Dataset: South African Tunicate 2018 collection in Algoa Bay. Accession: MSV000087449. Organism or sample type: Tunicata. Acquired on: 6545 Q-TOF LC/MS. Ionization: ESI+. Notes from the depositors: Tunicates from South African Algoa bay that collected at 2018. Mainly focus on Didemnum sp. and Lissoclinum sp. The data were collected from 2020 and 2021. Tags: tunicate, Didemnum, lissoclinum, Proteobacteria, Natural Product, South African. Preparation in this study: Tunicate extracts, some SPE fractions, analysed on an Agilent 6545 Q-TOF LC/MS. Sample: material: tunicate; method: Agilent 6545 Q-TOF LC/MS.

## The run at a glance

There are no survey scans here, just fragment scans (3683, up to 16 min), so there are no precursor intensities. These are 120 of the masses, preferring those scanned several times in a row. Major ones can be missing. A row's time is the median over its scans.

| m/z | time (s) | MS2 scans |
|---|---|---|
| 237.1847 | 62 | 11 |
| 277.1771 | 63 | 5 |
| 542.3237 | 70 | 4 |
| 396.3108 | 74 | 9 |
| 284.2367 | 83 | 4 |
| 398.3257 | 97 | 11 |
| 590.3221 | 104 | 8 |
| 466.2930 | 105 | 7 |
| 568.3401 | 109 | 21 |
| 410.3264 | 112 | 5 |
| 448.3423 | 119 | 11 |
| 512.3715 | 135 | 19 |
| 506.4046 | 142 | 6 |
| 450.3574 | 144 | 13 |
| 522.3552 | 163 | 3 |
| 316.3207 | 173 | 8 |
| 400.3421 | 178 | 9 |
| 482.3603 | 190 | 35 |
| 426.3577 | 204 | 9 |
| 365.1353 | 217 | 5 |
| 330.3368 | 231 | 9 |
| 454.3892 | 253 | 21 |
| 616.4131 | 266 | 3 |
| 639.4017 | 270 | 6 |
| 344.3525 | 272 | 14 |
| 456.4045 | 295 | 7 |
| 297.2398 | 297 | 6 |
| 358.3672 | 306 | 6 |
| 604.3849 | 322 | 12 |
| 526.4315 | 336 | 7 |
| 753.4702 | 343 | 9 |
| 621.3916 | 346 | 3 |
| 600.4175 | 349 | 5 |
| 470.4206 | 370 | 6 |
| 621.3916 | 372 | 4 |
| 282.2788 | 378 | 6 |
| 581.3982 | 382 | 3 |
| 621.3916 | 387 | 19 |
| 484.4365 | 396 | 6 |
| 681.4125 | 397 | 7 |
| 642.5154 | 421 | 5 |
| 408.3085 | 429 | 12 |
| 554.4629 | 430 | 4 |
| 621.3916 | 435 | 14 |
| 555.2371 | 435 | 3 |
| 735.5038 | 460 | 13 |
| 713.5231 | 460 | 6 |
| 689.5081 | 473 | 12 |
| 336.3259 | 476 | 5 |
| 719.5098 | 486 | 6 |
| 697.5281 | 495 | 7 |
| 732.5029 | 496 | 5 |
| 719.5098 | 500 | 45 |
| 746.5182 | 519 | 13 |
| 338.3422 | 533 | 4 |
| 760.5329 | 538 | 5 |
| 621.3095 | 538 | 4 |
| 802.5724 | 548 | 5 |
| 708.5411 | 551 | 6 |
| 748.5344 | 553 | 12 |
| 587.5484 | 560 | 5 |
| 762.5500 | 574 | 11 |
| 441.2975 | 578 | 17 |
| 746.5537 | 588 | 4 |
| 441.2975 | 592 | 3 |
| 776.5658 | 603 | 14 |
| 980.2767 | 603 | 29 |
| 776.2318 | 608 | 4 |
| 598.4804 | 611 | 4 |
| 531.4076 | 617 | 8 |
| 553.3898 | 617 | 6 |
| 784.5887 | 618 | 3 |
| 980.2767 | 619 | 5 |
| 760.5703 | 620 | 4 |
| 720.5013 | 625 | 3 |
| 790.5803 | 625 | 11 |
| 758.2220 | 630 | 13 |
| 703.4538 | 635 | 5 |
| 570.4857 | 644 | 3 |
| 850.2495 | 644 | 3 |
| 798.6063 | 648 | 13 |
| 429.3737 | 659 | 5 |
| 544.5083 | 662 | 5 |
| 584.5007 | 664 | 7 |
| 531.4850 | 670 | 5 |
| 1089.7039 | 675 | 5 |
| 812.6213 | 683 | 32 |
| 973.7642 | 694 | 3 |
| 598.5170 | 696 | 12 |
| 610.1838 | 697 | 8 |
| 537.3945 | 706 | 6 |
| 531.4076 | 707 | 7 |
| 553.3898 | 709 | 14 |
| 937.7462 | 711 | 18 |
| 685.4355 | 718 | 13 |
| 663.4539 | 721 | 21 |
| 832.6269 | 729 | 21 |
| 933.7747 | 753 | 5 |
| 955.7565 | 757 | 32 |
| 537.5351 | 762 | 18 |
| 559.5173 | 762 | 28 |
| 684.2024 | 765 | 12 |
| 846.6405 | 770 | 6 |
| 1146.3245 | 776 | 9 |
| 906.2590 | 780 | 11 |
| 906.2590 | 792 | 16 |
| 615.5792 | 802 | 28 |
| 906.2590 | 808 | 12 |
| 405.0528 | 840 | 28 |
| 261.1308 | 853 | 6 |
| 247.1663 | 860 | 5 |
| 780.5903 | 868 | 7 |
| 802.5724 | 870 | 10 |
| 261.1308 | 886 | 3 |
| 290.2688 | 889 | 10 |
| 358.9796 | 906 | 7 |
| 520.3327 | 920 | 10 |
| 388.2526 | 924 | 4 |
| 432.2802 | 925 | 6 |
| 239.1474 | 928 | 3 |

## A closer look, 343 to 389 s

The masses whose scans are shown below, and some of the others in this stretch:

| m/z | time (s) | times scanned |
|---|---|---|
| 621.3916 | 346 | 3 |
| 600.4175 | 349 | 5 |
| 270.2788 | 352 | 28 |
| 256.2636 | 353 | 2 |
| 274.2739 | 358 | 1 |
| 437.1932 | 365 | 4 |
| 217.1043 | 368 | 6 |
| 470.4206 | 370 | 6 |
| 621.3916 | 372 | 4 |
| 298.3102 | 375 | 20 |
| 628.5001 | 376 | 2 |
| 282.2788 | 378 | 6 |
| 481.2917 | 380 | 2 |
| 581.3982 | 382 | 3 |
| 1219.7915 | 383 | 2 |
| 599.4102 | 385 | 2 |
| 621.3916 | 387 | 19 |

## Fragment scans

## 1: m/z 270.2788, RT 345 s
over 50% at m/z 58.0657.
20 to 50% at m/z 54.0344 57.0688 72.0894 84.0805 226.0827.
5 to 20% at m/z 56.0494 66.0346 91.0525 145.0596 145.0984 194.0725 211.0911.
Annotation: Tentative composition C17H36NO+. Estimated probability 0.75.
Peaks:
54.0344 = C3H4N+
56.0494 = C3H6N+
58.0657 = C3H8N+
84.0805 = C5H10N+

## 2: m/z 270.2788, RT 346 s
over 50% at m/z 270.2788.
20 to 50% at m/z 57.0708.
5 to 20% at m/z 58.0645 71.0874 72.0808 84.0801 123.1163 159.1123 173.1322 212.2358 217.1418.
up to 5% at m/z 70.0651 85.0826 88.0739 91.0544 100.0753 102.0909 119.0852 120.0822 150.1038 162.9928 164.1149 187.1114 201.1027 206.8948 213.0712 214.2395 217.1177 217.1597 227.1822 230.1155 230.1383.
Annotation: C17H36NO+; most likely C17H35NO as [M+H]+. No structure assigned.

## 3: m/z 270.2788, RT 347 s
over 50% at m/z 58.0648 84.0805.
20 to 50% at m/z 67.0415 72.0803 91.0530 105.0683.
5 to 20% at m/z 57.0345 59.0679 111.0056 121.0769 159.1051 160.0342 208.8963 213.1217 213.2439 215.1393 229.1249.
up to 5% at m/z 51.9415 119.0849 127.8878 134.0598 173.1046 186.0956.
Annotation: Tentative composition C17H36NO+. Estimated probability 0.79.
Peaks:
58.0648 = C3H8N+
72.0803 = C4H10N+
84.0805 = C5H10N+

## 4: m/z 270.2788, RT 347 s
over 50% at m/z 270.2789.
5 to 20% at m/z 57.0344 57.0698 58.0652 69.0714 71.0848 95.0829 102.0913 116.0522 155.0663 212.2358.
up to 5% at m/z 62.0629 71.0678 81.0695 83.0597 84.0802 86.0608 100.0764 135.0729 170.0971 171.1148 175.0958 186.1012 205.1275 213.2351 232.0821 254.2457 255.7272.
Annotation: C17H36NO+; most likely C17H35NO as [M+H]+. No structure assigned.

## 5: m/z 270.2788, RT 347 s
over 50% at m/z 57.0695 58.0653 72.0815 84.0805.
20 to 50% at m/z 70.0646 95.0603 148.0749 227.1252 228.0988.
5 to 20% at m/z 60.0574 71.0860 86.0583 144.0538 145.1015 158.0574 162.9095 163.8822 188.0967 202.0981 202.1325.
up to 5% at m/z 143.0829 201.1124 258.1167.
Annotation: Tentative composition C17H36NO+. Estimated probability 0.81.
Peaks:
57.0695 = C4H9+
58.0653 = C3H8N+
70.0646 = C4H8N+
71.0860 = C5H11+
72.0815 = C4H10N+
84.0805 = C5H10N+

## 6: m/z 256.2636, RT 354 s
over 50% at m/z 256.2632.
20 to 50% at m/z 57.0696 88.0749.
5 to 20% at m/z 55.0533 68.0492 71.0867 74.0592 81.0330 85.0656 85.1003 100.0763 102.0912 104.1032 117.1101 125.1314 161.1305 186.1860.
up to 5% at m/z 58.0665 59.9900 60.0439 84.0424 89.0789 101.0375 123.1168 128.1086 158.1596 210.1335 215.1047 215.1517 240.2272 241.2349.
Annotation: C16H34NO+; most likely C16H33NO as [M+H]+. No structure assigned. Estimated probability 0.83.
Peaks:
55.0533 = C4H7+
57.0696 = C4H9+
68.0492 = C4H6N+
74.0592 = C3H8NO+
85.0656 = C5H9O+
85.1003 = C6H13+
88.0749 = C4H10NO+
100.0763 = C5H10NO+
102.0912 = C5H12NO+
123.1168 = C9H15+
186.1860 = C11H24NO+
256.2632 = C16H34NO+ (precursor)

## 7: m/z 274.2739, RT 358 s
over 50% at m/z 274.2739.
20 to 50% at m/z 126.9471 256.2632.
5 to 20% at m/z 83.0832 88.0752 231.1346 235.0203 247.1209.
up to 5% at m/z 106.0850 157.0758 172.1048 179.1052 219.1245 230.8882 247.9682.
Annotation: The ion is C16H36NO2+.

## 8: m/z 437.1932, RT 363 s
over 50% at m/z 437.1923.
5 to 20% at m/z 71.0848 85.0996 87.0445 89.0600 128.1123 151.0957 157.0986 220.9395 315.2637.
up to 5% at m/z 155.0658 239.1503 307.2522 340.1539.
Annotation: [M+Na]+ of C24H30O6, probably Eplerenone, COC(=O)C1CC2=CC(=O)CCC2(C)C23OC2CC2(C)C(CCC24CCC(=O)O4)C13. A better scan would help confirm this. Estimated probability 0.77.
Candidates for C24H30O6 [M+Na]+, with the chance of each:
Eplerenone, COC(=O)C1CC2=CC(=O)CCC2(C)C23OC2CC2(C)C(CCC24CCC(=O)O4)C13 77%
not listed 23%
Peaks:
71.0848 = C5H11+
87.0445 = C4H7O2+
151.0957 = C6H15O4+
437.1923 = C24H30NaO6+ (precursor)

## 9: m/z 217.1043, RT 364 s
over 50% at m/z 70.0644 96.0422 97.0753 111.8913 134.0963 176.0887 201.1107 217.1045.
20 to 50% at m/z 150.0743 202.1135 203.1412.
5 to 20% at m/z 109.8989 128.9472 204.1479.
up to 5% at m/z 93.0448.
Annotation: By mass alone: 97.0753 C5H9N2+, 70.0644 C4H8N+. No formula scored well. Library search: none.

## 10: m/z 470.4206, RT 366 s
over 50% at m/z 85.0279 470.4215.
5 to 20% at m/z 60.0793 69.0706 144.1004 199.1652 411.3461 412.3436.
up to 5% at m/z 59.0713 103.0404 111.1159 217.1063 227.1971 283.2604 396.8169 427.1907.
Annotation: Level 3: CAR 21:0 | C28H55NO4 | [M+H]+. Branching and the place of the chain on the backbone are not determined.
Peaks:
69.0706 = C5H9+
85.0279 = C4H5O2+
111.1159 = C8H15+
411.3461 = C25H47O4+
412.3436 = C24H46NO4+
470.4215 = C28H56NO4+ (precursor)

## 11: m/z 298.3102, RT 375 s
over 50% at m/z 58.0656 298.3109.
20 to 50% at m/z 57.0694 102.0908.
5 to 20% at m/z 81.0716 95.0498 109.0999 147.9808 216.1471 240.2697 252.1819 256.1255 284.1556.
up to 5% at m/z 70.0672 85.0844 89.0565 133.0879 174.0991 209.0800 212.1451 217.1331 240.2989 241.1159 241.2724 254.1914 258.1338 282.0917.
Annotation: The ion is C19H40NO+. Estimated probability 0.98.
Peaks:
57.0694 = C4H9+
58.0656 = C3H8N+
102.0908 = C5H12NO+
240.2697 = C16H34N+
298.3109 = C19H40NO+ (precursor)

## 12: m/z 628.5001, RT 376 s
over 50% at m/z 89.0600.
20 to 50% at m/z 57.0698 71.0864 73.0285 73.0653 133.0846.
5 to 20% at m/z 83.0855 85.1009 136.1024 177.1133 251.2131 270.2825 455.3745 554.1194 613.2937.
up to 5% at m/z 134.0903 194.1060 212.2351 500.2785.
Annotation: [M+NH4]+ of C32H66O10; a weak lead is CCCCCCCCCCCCCCOCCOCCOCCOCCOCCOCCOCCOCCOCCO or something close to it. Estimated probability 0.52.
Peaks:
57.0698 = C4H9+
71.0864 = C5H11+
73.0285 = C3H5O2+
73.0653 = C4H9O+
83.0855 = C6H11+
85.1009 = C6H13+
89.0600 = C4H9O2+

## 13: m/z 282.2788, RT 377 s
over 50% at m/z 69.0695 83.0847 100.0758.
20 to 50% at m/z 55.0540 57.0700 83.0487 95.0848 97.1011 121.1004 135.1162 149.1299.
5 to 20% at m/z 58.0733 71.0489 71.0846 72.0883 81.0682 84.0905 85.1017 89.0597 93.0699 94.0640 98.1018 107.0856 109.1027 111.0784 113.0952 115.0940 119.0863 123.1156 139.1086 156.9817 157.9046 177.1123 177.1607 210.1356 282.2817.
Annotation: A weak lead: FA 18:1 amide, C18H35NO, [M+H]+. Estimated probability 0.61.
Peaks:
55.0540 = C4H7+
57.0700 = C4H9+
69.0695 = C5H9+
71.0489 = C4H7O+
71.0846 = C5H11+
83.0487 = C5H7O+
83.0847 = C6H11+
85.1017 = C6H13+
93.0699 = C7H9+
95.0848 = C7H11+
97.1011 = C7H13+
100.0758 = C5H10NO+
107.0856 = C8H11+
113.0952 = C7H13O+
119.0863 = C9H11+
121.1004 = C9H13+
135.1162 = C10H15+
282.2817 = C18H36NO+ (precursor)

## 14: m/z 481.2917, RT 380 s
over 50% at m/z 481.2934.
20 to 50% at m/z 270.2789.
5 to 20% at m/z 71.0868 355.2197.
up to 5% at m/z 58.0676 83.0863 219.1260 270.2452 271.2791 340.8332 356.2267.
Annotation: Tentative composition C28H42NaO5+. A better scan would help confirm this.

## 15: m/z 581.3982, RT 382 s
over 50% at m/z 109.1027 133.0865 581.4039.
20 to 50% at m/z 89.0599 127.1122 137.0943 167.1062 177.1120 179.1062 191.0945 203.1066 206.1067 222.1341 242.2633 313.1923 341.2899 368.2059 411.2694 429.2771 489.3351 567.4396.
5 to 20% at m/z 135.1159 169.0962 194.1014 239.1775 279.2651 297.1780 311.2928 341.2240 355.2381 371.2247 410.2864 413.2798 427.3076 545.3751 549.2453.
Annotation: Mass differences fit 2 H2O to 545.3751. By mass alone: 135.1159 C10H15+, 133.0865 C6H13O3+, 127.1122 C8H15O+, 89.0599 C4H9O2+. No formula scored well. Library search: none.

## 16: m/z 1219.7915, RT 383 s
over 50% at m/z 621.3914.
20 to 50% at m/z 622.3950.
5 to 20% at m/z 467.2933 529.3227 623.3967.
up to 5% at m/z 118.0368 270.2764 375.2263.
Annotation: Tentative composition C80H108NaO8+. Another ion of the same compound would help confirm this. Some main peaks are unassigned, so the spectrum may be mixed.

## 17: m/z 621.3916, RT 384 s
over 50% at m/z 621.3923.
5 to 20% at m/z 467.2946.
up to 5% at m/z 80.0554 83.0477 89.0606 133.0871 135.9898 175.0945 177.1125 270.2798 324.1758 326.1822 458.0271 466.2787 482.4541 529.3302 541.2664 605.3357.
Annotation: Tentative composition C33H59NaO7P+. Another ion of the same compound would help confirm this.

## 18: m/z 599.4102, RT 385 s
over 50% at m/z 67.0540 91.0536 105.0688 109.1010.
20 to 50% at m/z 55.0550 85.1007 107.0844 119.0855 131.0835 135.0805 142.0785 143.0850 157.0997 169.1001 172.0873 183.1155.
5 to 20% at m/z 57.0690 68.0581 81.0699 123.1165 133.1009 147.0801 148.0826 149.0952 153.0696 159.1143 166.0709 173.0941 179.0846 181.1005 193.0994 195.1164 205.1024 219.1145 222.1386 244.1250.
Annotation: Tentative composition C40H55O4+. A better scan would help confirm this. Estimated probability 0.79.
Peaks:
55.0550 = C4H7+
57.0690 = C4H9+
67.0540 = C5H7+
81.0699 = C6H9+
85.1007 = C6H13+
91.0536 = C7H7+
109.1010 = C8H13+
119.0855 = C9H11+
123.1165 = C9H15+
133.1009 = C10H13+
135.0805 = C9H11O+
142.0785 = C11H10+•
143.0850 = C11H11+
147.0801 = C10H11O+
149.0952 = C10H13O+
153.0696 = C12H9+
169.1001 = C13H13+
172.0873 = C12H12O+•
179.0846 = C14H11+
181.1005 = C14H13+
195.1164 = C15H15+
244.1250 = C19H16+•

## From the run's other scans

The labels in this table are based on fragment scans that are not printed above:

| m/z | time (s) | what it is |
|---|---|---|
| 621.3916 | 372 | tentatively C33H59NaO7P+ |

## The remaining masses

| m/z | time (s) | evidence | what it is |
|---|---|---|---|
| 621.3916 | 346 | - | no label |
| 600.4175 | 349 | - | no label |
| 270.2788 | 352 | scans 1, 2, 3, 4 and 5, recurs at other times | probably C17H35NO [M+H]+ (perhaps background, or a peak's tail) |
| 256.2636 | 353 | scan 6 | probably C16H33NO [M+H]+ |
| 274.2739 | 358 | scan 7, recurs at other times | probably C16H36NO2+ (perhaps background, or a peak's tail) |
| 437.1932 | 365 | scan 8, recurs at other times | likely Eplerenone, C24H30O6 [M+Na]+ (perhaps background, or a peak's tail) |
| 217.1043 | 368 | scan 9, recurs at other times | no label (perhaps background, or a peak's tail) |
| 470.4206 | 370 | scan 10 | CAR 21:0, C28H55NO4 [M+H]+ |
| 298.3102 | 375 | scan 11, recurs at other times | C19H40NO+ (perhaps background, or a peak's tail) |
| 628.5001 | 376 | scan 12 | tentatively CCCCCCCCCCCCCCOCCOCCOCCOCCOCCOCCOCCOCCOCCO or an isomer, C32H66O10 [M+NH4]+, usually a lab contaminant |
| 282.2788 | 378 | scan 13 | tentatively FA 18:1 amide, C18H35NO [M+H]+, usually a lab contaminant |
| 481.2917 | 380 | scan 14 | tentatively C28H42NaO5+ |
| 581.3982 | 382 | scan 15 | no label |
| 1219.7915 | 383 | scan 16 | tentatively C80H108NaO8+ (the spectrum may be mixed) |
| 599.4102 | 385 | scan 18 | tentatively C40H55O4+ |
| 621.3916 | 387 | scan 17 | tentatively C33H59NaO7P+ |